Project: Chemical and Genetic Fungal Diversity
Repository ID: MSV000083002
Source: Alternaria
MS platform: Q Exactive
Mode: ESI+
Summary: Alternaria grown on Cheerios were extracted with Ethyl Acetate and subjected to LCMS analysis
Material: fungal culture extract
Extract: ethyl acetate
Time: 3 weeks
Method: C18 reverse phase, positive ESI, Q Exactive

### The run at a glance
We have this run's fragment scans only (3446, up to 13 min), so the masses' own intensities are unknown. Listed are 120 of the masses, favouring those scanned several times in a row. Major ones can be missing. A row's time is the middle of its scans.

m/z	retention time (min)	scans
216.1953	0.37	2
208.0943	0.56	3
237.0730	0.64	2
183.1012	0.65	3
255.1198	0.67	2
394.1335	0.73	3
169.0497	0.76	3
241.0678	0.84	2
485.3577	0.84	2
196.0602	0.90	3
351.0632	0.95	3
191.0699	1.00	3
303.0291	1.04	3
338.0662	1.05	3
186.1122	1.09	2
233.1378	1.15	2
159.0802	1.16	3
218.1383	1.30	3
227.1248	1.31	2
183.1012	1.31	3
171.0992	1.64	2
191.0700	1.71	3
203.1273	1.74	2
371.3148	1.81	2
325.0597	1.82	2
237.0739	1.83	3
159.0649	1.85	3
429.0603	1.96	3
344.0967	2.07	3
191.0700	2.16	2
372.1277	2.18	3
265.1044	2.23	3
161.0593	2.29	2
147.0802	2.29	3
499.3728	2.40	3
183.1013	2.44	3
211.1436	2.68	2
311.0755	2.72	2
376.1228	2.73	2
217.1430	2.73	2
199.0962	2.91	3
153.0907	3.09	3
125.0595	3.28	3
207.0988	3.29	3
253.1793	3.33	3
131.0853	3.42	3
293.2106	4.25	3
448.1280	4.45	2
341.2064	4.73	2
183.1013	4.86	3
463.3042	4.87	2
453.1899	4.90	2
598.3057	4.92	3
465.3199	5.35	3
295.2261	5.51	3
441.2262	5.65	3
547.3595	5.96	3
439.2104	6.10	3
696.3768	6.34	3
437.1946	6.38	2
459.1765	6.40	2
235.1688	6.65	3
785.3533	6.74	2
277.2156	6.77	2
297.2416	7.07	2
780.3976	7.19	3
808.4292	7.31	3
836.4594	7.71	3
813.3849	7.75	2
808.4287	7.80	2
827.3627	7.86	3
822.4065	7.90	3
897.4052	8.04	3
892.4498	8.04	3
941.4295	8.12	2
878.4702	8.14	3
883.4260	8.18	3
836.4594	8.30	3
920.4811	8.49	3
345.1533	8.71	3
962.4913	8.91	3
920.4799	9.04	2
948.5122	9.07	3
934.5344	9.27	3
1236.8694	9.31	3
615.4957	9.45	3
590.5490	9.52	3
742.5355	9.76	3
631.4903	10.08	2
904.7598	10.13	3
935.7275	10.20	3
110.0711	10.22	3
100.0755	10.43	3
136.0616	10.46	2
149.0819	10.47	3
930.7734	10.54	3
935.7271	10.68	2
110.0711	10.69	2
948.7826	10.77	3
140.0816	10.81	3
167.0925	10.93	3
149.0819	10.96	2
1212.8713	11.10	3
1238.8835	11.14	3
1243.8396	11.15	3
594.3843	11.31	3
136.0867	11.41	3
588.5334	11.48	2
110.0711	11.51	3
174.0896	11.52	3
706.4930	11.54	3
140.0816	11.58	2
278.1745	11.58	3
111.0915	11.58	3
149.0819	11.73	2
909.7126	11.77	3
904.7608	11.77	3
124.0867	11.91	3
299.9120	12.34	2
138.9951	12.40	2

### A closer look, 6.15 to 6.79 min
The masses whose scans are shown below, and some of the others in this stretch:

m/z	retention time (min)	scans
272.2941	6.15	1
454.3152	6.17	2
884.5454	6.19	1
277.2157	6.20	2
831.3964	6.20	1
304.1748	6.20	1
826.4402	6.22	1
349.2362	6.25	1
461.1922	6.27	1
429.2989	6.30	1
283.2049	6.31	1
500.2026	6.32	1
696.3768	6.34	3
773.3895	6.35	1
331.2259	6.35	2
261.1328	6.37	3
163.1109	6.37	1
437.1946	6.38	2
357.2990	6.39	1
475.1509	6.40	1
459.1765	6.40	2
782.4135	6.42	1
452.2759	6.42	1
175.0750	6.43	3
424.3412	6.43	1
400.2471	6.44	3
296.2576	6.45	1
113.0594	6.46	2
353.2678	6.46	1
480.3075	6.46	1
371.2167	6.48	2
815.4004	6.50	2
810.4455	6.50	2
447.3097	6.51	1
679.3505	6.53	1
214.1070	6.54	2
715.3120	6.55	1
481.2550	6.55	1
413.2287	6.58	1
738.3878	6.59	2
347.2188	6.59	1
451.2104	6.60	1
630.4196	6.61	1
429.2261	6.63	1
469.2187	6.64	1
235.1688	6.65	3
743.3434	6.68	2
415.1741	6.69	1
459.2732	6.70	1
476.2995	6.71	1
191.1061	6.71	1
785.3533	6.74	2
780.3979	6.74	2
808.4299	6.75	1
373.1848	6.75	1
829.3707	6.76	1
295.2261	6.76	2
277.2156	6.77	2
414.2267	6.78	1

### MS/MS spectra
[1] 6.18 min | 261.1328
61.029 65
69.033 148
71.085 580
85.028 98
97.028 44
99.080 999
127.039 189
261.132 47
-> Composition C12H21O6+; not identified further.
Fragment ions: 61.029 = C2H5O2+; 69.033 = C4H5O+ (C8H16O5 lost); 71.085 = C5H11+ (C7H10O6 lost); 85.028 = C4H5O2+ (C8H16O4 lost); 97.028 = C5H5O2+ (C7H16O4 lost); 99.080 = C6H11O+ (C6H10O5 lost); 127.039 = C6H7O3+ (C6H14O3 lost); 261.132 = C12H21O6+ precursor

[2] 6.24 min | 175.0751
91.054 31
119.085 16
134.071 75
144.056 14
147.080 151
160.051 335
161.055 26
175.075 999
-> Composition C11H11O2+; not identified further.
Fragment ions: 91.054 = C7H7+ (C4H4O2 lost); 119.085 = C9H11+ (C2O2 lost); 147.080 = C10H11O+ (CO lost); 160.051 = C10H8O2+•; 175.075 = C11H11O2+ precursor

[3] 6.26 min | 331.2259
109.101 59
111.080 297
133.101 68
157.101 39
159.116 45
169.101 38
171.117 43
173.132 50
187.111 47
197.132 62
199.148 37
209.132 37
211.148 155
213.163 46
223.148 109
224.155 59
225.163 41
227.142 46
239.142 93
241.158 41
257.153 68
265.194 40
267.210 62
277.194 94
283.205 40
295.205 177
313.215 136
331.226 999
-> Composition C21H31O3+; not identified further.
Fragment ions: 109.101 = C8H13+; 111.080 = C7H11O+; 133.101 = C10H13+ (C11H18O3 lost); 157.101 = C12H13+ (C9H18O3 lost); 159.116 = C12H15+ (C9H16O3 lost); 169.101 = C13H13+ (C8H18O3 lost); 171.117 = C13H15+ (C8H16O3 lost); 173.132 = C13H17+ (C8H14O3 lost); 187.111 = C13H15O+ (C8H16O2 lost); 197.132 = C15H17+ (C6H14O3 lost); 199.148 = C15H19+ (C6H12O3 lost); 211.148 = C16H19+ (C5H12O3 lost); 213.163 = C16H21+ (C5H10O3 lost); 224.155 = C17H20+•; 225.163 = C17H21+ (C4H10O3 lost); 227.142 = C16H19O+ (C5H12O2 lost); 241.158 = C17H21O+ (C4H10O2 lost); 257.153 = C17H21O2+ (C4H10O lost); 265.194 = C20H25+; 267.210 = C20H27+ (CH2O2 + H2O lost); 277.194 = C21H25+ (3 H2O lost); 283.205 = C20H27O+ (CH4O2 lost); 295.205 = C21H27O+ (2 H2O lost); 313.215 = C21H29O2+ (H2O lost); 331.226 = C21H31O3+ precursor

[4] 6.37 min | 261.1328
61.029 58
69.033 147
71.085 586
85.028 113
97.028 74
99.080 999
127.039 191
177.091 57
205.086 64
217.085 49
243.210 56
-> Composition C12H21O6+; not identified further.
Fragment ions: 61.029 = C2H5O2+; 69.033 = C4H5O+ (C8H16O5 lost); 71.085 = C5H11+ (C7H10O6 lost); 85.028 = C4H5O2+ (C8H16O4 lost); 97.028 = C5H5O2+ (C7H16O4 lost); 99.080 = C6H11O+ (C6H10O5 lost); 127.039 = C6H7O3+ (C6H14O3 lost); 177.091 = C11H13O2+

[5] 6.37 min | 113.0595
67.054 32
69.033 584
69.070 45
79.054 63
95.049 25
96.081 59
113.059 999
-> Composition C6H9O2+; not identified further.
Fragment ions: 67.054 = C5H7+ (CH2O2 lost); 69.033 = C4H5O+ (C2H4O lost); 69.070 = C5H9+ (CO2 lost); 95.049 = C6H7O+ (H2O lost); 113.059 = C6H9O2+ precursor

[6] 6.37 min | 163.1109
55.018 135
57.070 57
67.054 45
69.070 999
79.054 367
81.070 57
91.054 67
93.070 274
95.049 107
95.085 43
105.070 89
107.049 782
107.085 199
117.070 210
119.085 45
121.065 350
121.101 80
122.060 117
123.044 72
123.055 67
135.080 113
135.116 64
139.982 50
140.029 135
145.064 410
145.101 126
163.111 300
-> Composition C11H15O+; not identified further.
Fragment ions: 55.018 = C3H3O+ (C8H12 lost); 57.070 = C4H9+ (C7H6O lost); 67.054 = C5H7+ (C6H8O lost); 69.070 = C5H9+ (C6H6O lost); 79.054 = C6H7+ (C5H8O lost); 81.070 = C6H9+ (C5H6O lost); 91.054 = C7H7+ (C4H8O lost); 93.070 = C7H9+ (C4H6O lost); 95.049 = C6H7O+ (C5H8 lost); 95.085 = C7H11+ (C4H4O lost); 105.070 = C8H9+ (C3H6O lost); 107.049 = C7H7O+ (C4H8 lost); 107.085 = C8H11+ (C3H4O lost); 117.070 = C9H9+ (C2H6O lost); 119.085 = C9H11+ (C2H4O lost); 121.065 = C8H9O+ (C3H6 lost); 121.101 = C9H13+ (C2H2O lost); 135.080 = C9H11O+ (C2H4 lost); 135.116 = C10H15+ (CO lost); 145.101 = C11H13+ (H2O lost); 163.111 = C11H15O+ precursor

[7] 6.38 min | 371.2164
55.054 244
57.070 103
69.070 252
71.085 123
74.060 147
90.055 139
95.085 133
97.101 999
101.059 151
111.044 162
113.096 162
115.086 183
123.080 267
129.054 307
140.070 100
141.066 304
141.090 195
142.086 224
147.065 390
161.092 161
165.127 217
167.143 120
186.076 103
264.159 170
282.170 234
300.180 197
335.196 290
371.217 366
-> C18H31N2O6+ fits the precursor's mass; [M+H]+ of C18H30N2O6. Structure not assigned.
Fragment ions: 55.054 = C4H7+; 57.070 = C4H9+; 69.070 = C5H9+; 71.085 = C5H11+; 74.060 = C3H8NO+; 90.055 = C3H8NO2+; 95.085 = C7H11+; 97.101 = C7H13+; 101.059 = C5H9O2+; 111.044 = C6H7O2+; 113.096 = C7H13O+; 115.086 = C5H11N2O+; 123.080 = C8H11O+; 129.054 = C6H9O3+; 140.070 = C7H10NO2+; 141.066 = C6H9N2O2+; 141.090 = C8H13O2+; 142.086 = C7H12NO2+; 147.065 = C6H11O4+; 161.092 = C6H13N2O3+; 165.127 = C11H17O+; 167.143 = C11H19O+; 186.076 = C8H12NO4+ (C10H19NO2 lost); 264.159 = C15H22NO3+ (C3H9NO3 lost); 282.170 = C15H24NO4+ (C3H7NO2 lost); 300.180 = C15H26NO5+ (C3H5NO lost); 335.196 = C18H27N2O4+ (2 H2O lost); 371.217 = C18H31N2O6+ precursor

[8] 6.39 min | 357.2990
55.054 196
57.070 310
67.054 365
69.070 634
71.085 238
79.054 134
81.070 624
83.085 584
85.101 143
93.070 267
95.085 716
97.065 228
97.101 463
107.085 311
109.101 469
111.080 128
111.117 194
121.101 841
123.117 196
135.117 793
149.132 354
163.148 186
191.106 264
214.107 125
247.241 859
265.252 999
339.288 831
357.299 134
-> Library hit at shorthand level: MG 18:1 | C21H40O4 | [M+H]+. Compound class: monoacylglycerol.
Fragment ions: 55.054 = C4H7+; 57.070 = C4H9+; 67.054 = C5H7+; 69.070 = C5H9+; 71.085 = C5H11+; 79.054 = C6H7+; 81.070 = C6H9+; 83.085 = C6H11+; 85.101 = C6H13+; 93.070 = C7H9+; 95.085 = C7H11+; 97.065 = C6H9O+; 97.101 = C7H13+; 107.085 = C8H11+; 109.101 = C8H13+; 111.080 = C7H11O+; 111.117 = C8H15+; 121.101 = C9H13+; 123.117 = C9H15+; 135.117 = C10H15+; 149.132 = C11H17+; 163.148 = C12H19+; 247.241 = C18H31+; 265.252 = C18H33O+ (C3H8O3 lost); 339.288 = C21H39O3+ (H2O lost); 357.299 = C21H41O4+ precursor

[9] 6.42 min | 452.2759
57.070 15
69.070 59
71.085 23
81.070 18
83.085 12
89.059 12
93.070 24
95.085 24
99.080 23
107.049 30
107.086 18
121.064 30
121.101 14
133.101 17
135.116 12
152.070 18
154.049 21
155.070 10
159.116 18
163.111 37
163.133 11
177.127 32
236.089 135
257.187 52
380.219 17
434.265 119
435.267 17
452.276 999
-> C26H39NNaO4+; most likely C26H39NO4 as [M+Na]+. No structure assigned.
Fragment ions: 57.070 = C4H9+; 69.070 = C5H9+; 71.085 = C5H11+; 81.070 = C6H9+; 83.085 = C6H11+; 93.070 = C7H9+; 95.085 = C7H11+; 99.080 = C6H11O+; 107.049 = C7H7O+; 107.086 = C8H11+; 121.064 = C8H9O+; 121.101 = C9H13+; 133.101 = C10H13+; 135.116 = C10H15+; 152.070 = C8H10NO2+; 154.049 = C7H8NO3+; 155.070 = C8H11O3+; 159.116 = C12H15+; 163.111 = C11H15O+; 163.133 = C8H19O3+; 177.127 = C12H17O+; 236.089 = C10H15NNaO4+; 257.187 = C16H26NaO+ (C10H13NO3 lost); 380.219 = C22H31NNaO3+ (C4H8O lost); 434.265 = C26H37NNaO3+ (H2O lost); 452.276 = C26H39NNaO4+ precursor

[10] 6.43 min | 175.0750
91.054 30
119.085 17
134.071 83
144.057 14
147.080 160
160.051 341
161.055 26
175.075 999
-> Composition C11H11O2+; not identified further.
Fragment ions: 91.054 = C7H7+ (C4H4O2 lost); 119.085 = C9H11+ (C2O2 lost); 147.080 = C10H11O+ (CO lost); 160.051 = C10H8O2+•; 175.075 = C11H11O2+ precursor

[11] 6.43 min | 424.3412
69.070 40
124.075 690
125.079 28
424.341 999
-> Tentative composition C25H46NO4+. This ion alone may not settle the call.
Fragment ions: 69.070 = C5H9+; 124.075 = C7H10NO+; 424.341 = C25H46NO4+ precursor

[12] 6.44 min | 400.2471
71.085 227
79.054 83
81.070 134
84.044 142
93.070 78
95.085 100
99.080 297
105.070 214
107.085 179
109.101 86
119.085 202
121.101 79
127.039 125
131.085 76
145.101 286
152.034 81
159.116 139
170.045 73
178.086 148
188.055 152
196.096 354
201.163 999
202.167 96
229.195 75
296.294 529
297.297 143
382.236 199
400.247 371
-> C24H34NO4+; most likely C24H33NO4 as [M+H]+. No structure assigned.
Ranked candidates for C24H33NO4 [M+H]+: CC=CC=CC1C=CC2CC(C)CCC2C1(C)C(=O)C1C(=O)NC(C(C)O)C1=O: 0.26; CC=CC=CC1C=CC2CC(C)CCC2C1(C)C(O)=C1C(=O)C(CO)N(C)C1=O: 0.16; other: 0.58
Fragment ions: 71.085 = C5H11+; 79.054 = C6H7+; 81.070 = C6H9+; 84.044 = C4H6NO+; 93.070 = C7H9+; 95.085 = C7H11+; 99.080 = C6H11O+; 105.070 = C8H9+; 107.085 = C8H11+; 109.101 = C8H13+; 119.085 = C9H11+; 121.101 = C9H13+; 127.039 = C6H7O3+; 131.085 = C10H11+; 145.101 = C11H13+; 152.034 = C7H6NO3+; 159.116 = C12H15+; 170.045 = C7H8NO4+; 178.086 = C10H12NO2+; 196.096 = C10H14NO3+; 201.163 = C15H21+ (C9H13NO4 lost); 229.195 = C17H25+ (C7H9NO4 lost); 382.236 = C24H32NO3+ (H2O lost); 400.247 = C24H34NO4+ precursor

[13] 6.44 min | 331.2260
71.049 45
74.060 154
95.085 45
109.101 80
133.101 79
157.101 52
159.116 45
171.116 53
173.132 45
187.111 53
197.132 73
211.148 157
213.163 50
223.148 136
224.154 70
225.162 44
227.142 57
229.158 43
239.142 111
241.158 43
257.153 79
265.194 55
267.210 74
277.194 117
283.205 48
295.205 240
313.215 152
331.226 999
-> Composition C21H31O3+; not identified further.
Ranked candidates for C21H30O3 [M+H]+: Bezisterim, C#CC1(O)CCC2C3C(O)C=C4CC(O)CCC4(C)C3CCC21C: 0.12; CC=C(C)C1C(C)=CC2C(O)CCC(C)C2C1=CC=CCC(=O)O: 0.07; other: 0.81
Fragment ions: 71.049 = C4H7O+; 95.085 = C7H11+; 109.101 = C8H13+; 133.101 = C10H13+ (C11H18O3 lost); 157.101 = C12H13+ (C9H18O3 lost); 159.116 = C12H15+ (C9H16O3 lost); 171.116 = C13H15+ (C8H16O3 lost); 173.132 = C13H17+ (C8H14O3 lost); 187.111 = C13H15O+ (C8H16O2 lost); 197.132 = C15H17+ (C6H14O3 lost); 211.148 = C16H19+ (C5H12O3 lost); 213.163 = C16H21+ (C5H10O3 lost); 224.154 = C17H20+•; 227.142 = C16H19O+ (C5H12O2 lost); 229.158 = C16H21O+ (C5H10O2 lost); 241.158 = C17H21O+ (C4H10O2 lost); 257.153 = C17H21O2+ (C4H10O lost); 265.194 = C20H25+; 267.210 = C20H27+ (CH2O2 + H2O lost); 277.194 = C21H25+ (3 H2O lost); 283.205 = C20H27O+ (CH4O2 lost); 295.205 = C21H27O+ (2 H2O lost); 313.215 = C21H29O2+ (H2O lost); 331.226 = C21H31O3+ precursor

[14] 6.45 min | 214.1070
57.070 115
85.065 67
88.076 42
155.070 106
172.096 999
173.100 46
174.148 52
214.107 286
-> Composition C10H16NO4+; not identified further.
Fragment ions: 57.070 = C4H9+ (C6H7NO4 lost); 85.065 = C5H9O+ (C5H7NO3 lost); 88.076 = C4H10NO+ (C6H6O3 lost); 155.070 = C8H11O3+ (C2H5NO lost); 172.096 = C8H14NO3+ (C2H2O lost); 214.107 = C10H16NO4+ precursor

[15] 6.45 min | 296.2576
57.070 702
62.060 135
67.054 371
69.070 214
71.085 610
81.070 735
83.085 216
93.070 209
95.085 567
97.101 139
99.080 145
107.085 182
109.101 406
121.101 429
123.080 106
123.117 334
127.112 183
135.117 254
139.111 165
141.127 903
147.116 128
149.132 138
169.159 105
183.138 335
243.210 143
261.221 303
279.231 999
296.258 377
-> Composition C18H34NO2+; not identified further.
Fragment ions: 57.070 = C4H9+; 62.060 = C2H8NO+; 67.054 = C5H7+; 69.070 = C5H9+; 71.085 = C5H11+; 81.070 = C6H9+; 83.085 = C6H11+; 93.070 = C7H9+; 95.085 = C7H11+; 97.101 = C7H13+ (C11H21NO2 lost); 99.080 = C6H11O+ (C12H23NO lost); 107.085 = C8H11+ (C10H23NO2 lost); 109.101 = C8H13+ (C10H21NO2 lost); 121.101 = C9H13+ (C9H21NO2 lost); 123.080 = C8H11O+ (C10H23NO lost); 123.117 = C9H15+ (C9H19NO2 lost); 127.112 = C8H15O+ (C10H19NO lost); 135.117 = C10H15+ (C8H19NO2 lost); 139.111 = C9H15O+ (C9H19NO lost); 141.127 = C9H17O+ (C9H17NO lost); 147.116 = C11H15+; 149.132 = C11H17+ (C7H17NO2 lost); 169.159 = C11H21O+ (C7H13NO lost); 183.138 = C11H19O2+ (C7H15N lost); 243.210 = C18H27+ (2 H2O + NH3 lost); 261.221 = C18H29O+ (H2O + NH3 lost); 279.231 = C18H31O2+ (NH3 lost); 296.258 = C18H34NO2+ precursor

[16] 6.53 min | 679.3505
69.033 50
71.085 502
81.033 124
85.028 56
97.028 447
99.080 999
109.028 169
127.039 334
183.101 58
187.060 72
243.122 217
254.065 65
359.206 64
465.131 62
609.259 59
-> Tentative composition C32H55O15+. This ion alone may not settle the call.
Fragment ions: 69.033 = C4H5O+; 71.085 = C5H11+; 81.033 = C5H5O+; 85.028 = C4H5O2+; 97.028 = C5H5O2+; 99.080 = C6H11O+; 109.028 = C6H5O2+; 127.039 = C6H7O3+; 183.101 = C10H15O3+; 187.060 = C8H11O5+; 243.122 = C12H19O5+; 359.206 = C18H31O7+

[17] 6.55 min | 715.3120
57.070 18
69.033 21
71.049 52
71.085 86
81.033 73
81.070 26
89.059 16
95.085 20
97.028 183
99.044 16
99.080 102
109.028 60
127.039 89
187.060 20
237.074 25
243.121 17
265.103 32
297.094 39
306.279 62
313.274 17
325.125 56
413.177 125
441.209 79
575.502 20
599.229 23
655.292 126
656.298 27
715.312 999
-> Losses from the precursor: C2H4O2 to 655.292. By mass alone: 127.039 C6H7O3+, 109.028 C6H5O2+, 99.080 C6H11O+, 99.044 C5H7O2+, 97.028 C5H5O2+, 95.085 C7H11+, 89.059 C4H9O2+, 81.070 C6H9+, 81.033 C5H5O+, 71.085 C5H11+, 71.049 C4H7O+, 69.033 C4H5O+, 57.070 C4H9+.

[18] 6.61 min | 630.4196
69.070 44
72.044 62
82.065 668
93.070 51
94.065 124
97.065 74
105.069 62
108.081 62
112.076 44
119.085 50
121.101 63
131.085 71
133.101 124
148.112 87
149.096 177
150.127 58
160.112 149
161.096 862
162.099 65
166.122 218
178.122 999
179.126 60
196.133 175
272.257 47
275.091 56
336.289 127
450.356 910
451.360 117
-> Tentative composition C33H60NO10+.
Fragment ions: 69.070 = C5H9+; 72.044 = C3H6NO+; 82.065 = C5H8N+; 93.070 = C7H9+; 94.065 = C6H8N+; 97.065 = C6H9O+; 105.069 = C8H9+; 108.081 = C7H10N+; 112.076 = C6H10NO+; 119.085 = C9H11+; 121.101 = C9H13+; 131.085 = C10H11+; 133.101 = C10H13+; 148.112 = C10H14N+; 149.096 = C10H13O+; 150.127 = C10H16N+; 160.112 = C11H14N+; 161.096 = C11H13O+; 166.122 = C10H16NO+; 178.122 = C11H16NO+; 196.133 = C11H18NO2+; 272.257 = C16H34NO2+; 275.091 = C15H15O5+; 336.289 = C21H38NO2+; 450.356 = C27H48NO4+ (C6H12O6 lost)

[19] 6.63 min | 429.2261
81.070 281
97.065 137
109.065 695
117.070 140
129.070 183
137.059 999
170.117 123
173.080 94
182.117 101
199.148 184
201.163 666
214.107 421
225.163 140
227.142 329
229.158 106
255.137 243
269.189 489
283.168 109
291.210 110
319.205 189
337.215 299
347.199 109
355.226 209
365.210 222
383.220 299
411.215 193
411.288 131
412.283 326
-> Composition C25H33O6+; not identified further.
Fragment ions: 81.070 = C6H9+; 97.065 = C6H9O+; 109.065 = C7H9O+; 117.070 = C9H9+; 129.070 = C10H9+; 137.059 = C8H9O2+; 173.080 = C8H13O4+; 199.148 = C15H19+; 201.163 = C15H21+; 225.163 = C17H21+; 227.142 = C16H19O+; 229.158 = C16H21O+; 255.137 = C17H19O2+ (C8H14O4 lost); 269.189 = C19H25O+ (C6H8O5 lost); 283.168 = C19H23O2+ (C6H10O4 lost); 291.210 = C22H27+ (C3H6O6 lost); 319.205 = C23H27O+ (C2H6O5 lost); 337.215 = C23H29O2+ (C2H4O4 lost); 347.199 = C24H27O2+; 355.226 = C23H31O3+ (C2H2O3 lost); 365.210 = C24H29O3+ (CH2O2 + H2O lost); 383.220 = C24H31O4+ (CH2O2 lost); 411.215 = C25H31O5+ (H2O lost)

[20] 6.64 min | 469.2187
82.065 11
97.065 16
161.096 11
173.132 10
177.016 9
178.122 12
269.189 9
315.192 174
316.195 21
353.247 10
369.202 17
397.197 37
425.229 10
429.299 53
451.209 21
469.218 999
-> C25H34NaO7+; most likely C25H34O7 as [M+Na]+. No structure assigned.
Fragment ions: 97.065 = C6H9O+; 161.096 = C11H13O+; 173.132 = C13H17+; 177.016 = C7H6NaO4+; 269.189 = C19H25O+; 315.192 = C18H28NaO3+ (C7H6O4 lost); 369.202 = C21H30NaO4+ (C4H4O3 lost); 397.197 = C22H30NaO5+ (C3H4O2 lost); 425.229 = C24H34NaO5+ (CO2 lost); 451.209 = C25H32NaO6+ (H2O lost); 469.218 = C25H34NaO7+ precursor

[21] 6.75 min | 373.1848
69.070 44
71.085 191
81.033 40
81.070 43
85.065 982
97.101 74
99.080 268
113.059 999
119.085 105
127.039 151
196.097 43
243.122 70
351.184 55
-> Composition C18H29O8+; not identified further.
Fragment ions: 69.070 = C5H9+; 71.085 = C5H11+; 81.033 = C5H5O+; 81.070 = C6H9+; 85.065 = C5H9O+; 97.101 = C7H13+; 99.080 = C6H11O+; 113.059 = C6H9O2+; 119.085 = C9H11+; 127.039 = C6H7O3+; 243.122 = C12H19O5+ (C6H10O3 lost)

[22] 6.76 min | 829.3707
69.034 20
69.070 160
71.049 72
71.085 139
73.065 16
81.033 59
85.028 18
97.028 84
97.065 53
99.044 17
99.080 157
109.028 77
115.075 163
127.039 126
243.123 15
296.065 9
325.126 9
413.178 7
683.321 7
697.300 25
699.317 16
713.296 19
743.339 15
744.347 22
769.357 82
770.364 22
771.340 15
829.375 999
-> By mass alone: 127.039 C6H7O3+, 115.075 C6H11O2+, 109.028 C6H5O2+, 99.080 C6H11O+, 99.044 C5H7O2+, 97.065 C6H9O+, 97.028 C5H5O2+, 85.028 C4H5O2+, 81.033 C5H5O+, 73.065 C4H9O+, 71.085 C5H11+, 71.049 C4H7O+, 69.070 C5H9+, 69.034 C4H5O+.

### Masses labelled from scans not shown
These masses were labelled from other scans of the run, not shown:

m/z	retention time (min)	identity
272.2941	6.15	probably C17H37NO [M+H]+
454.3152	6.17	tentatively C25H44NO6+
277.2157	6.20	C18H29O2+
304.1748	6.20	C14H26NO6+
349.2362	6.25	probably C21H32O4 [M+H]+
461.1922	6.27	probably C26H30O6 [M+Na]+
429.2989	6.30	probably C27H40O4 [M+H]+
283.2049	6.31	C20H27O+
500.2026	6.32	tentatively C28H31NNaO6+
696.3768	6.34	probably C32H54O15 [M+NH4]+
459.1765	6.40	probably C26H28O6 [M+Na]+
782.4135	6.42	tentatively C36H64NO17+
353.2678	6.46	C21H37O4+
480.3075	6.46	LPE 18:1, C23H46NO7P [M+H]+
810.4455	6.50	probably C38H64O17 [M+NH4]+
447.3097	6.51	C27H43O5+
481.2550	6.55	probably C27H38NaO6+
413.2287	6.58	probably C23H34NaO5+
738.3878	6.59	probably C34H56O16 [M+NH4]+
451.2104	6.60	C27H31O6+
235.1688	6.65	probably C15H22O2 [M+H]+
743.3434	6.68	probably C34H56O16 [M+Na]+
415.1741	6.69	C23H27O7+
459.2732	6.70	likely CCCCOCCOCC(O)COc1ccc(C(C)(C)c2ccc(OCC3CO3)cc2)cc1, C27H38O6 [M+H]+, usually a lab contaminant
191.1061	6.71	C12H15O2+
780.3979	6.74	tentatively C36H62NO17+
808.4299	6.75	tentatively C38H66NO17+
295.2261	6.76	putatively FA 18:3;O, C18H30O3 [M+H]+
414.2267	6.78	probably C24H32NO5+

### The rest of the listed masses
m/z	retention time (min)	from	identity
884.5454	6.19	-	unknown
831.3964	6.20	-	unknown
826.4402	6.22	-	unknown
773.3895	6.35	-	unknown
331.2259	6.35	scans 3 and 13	C21H31O3+
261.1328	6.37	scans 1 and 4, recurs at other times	C12H21O6+ (perhaps background, or a peak's tail)
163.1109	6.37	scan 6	C11H15O+
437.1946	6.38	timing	probably [M+H]+ of the molecule that gives 459.1765 (C26H28O6)
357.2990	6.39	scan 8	putatively MG 18:1, C21H40O4 [M+H]+
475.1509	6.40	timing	probably [M+K]+ of the molecule that gives 459.1765 (C26H28O6)
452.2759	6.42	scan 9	probably C26H39NO4 [M+Na]+
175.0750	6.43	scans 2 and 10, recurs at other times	C11H11O2+ (perhaps background, or a peak's tail)
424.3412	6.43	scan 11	tentatively C25H46NO4+
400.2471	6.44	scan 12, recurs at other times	probably C24H33NO4 [M+H]+ (perhaps background, or a peak's tail)
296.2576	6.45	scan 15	C18H34NO2+
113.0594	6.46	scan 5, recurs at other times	C6H9O2+ (perhaps background, or a peak's tail)
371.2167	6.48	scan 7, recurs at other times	probably C18H30N2O6 [M+H]+ (perhaps background, or a peak's tail)
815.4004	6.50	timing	probably [M+Na]+ of the molecule that gives 810.4455 (C38H64O17)
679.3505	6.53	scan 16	tentatively C32H55O15+
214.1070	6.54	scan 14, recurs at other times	C10H16NO4+ (perhaps background, or a peak's tail)
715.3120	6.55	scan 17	unknown
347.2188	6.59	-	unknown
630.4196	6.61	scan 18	tentatively C33H60NO10+
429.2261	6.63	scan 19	C25H33O6+
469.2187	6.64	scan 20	probably C25H34O7 [M+Na]+
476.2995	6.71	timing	probably [M+NH4]+ of the molecule that gives 459.2732 (C27H38O6), usually a lab contaminant
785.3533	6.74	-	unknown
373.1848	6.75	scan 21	C18H29O8+
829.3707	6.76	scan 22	unknown
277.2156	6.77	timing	probably [M+H-H2O]+ of the molecule that gives 295.2261 (putatively FA 18:3;O)

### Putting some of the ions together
- At 6.40 min, 3 masses probably come from one molecule, C26H28O6: 459.1765 [M+Na]+, 437.1946 [M+H]+ and 475.1509 [M+K]+.
- At 6.50 min, 2 masses probably come from one molecule, C38H64O17: 810.4455 [M+NH4]+ and 815.4004 [M+Na]+.
- At 6.70 min, 2 masses probably come from one molecule, likely CCCCOCCOCC(O)COc1ccc(C(C)(C)c2ccc(OCC3CO3)cc2)cc1 (C27H38O6), usually a lab contaminant: 459.2732 [M+H]+ and 476.2995 [M+NH4]+.
- At 6.76 min, 2 masses probably come from one molecule, putatively FA 18:3;O (C18H30O3): 295.2261 [M+H]+ and 277.2156 [M+H-H2O]+.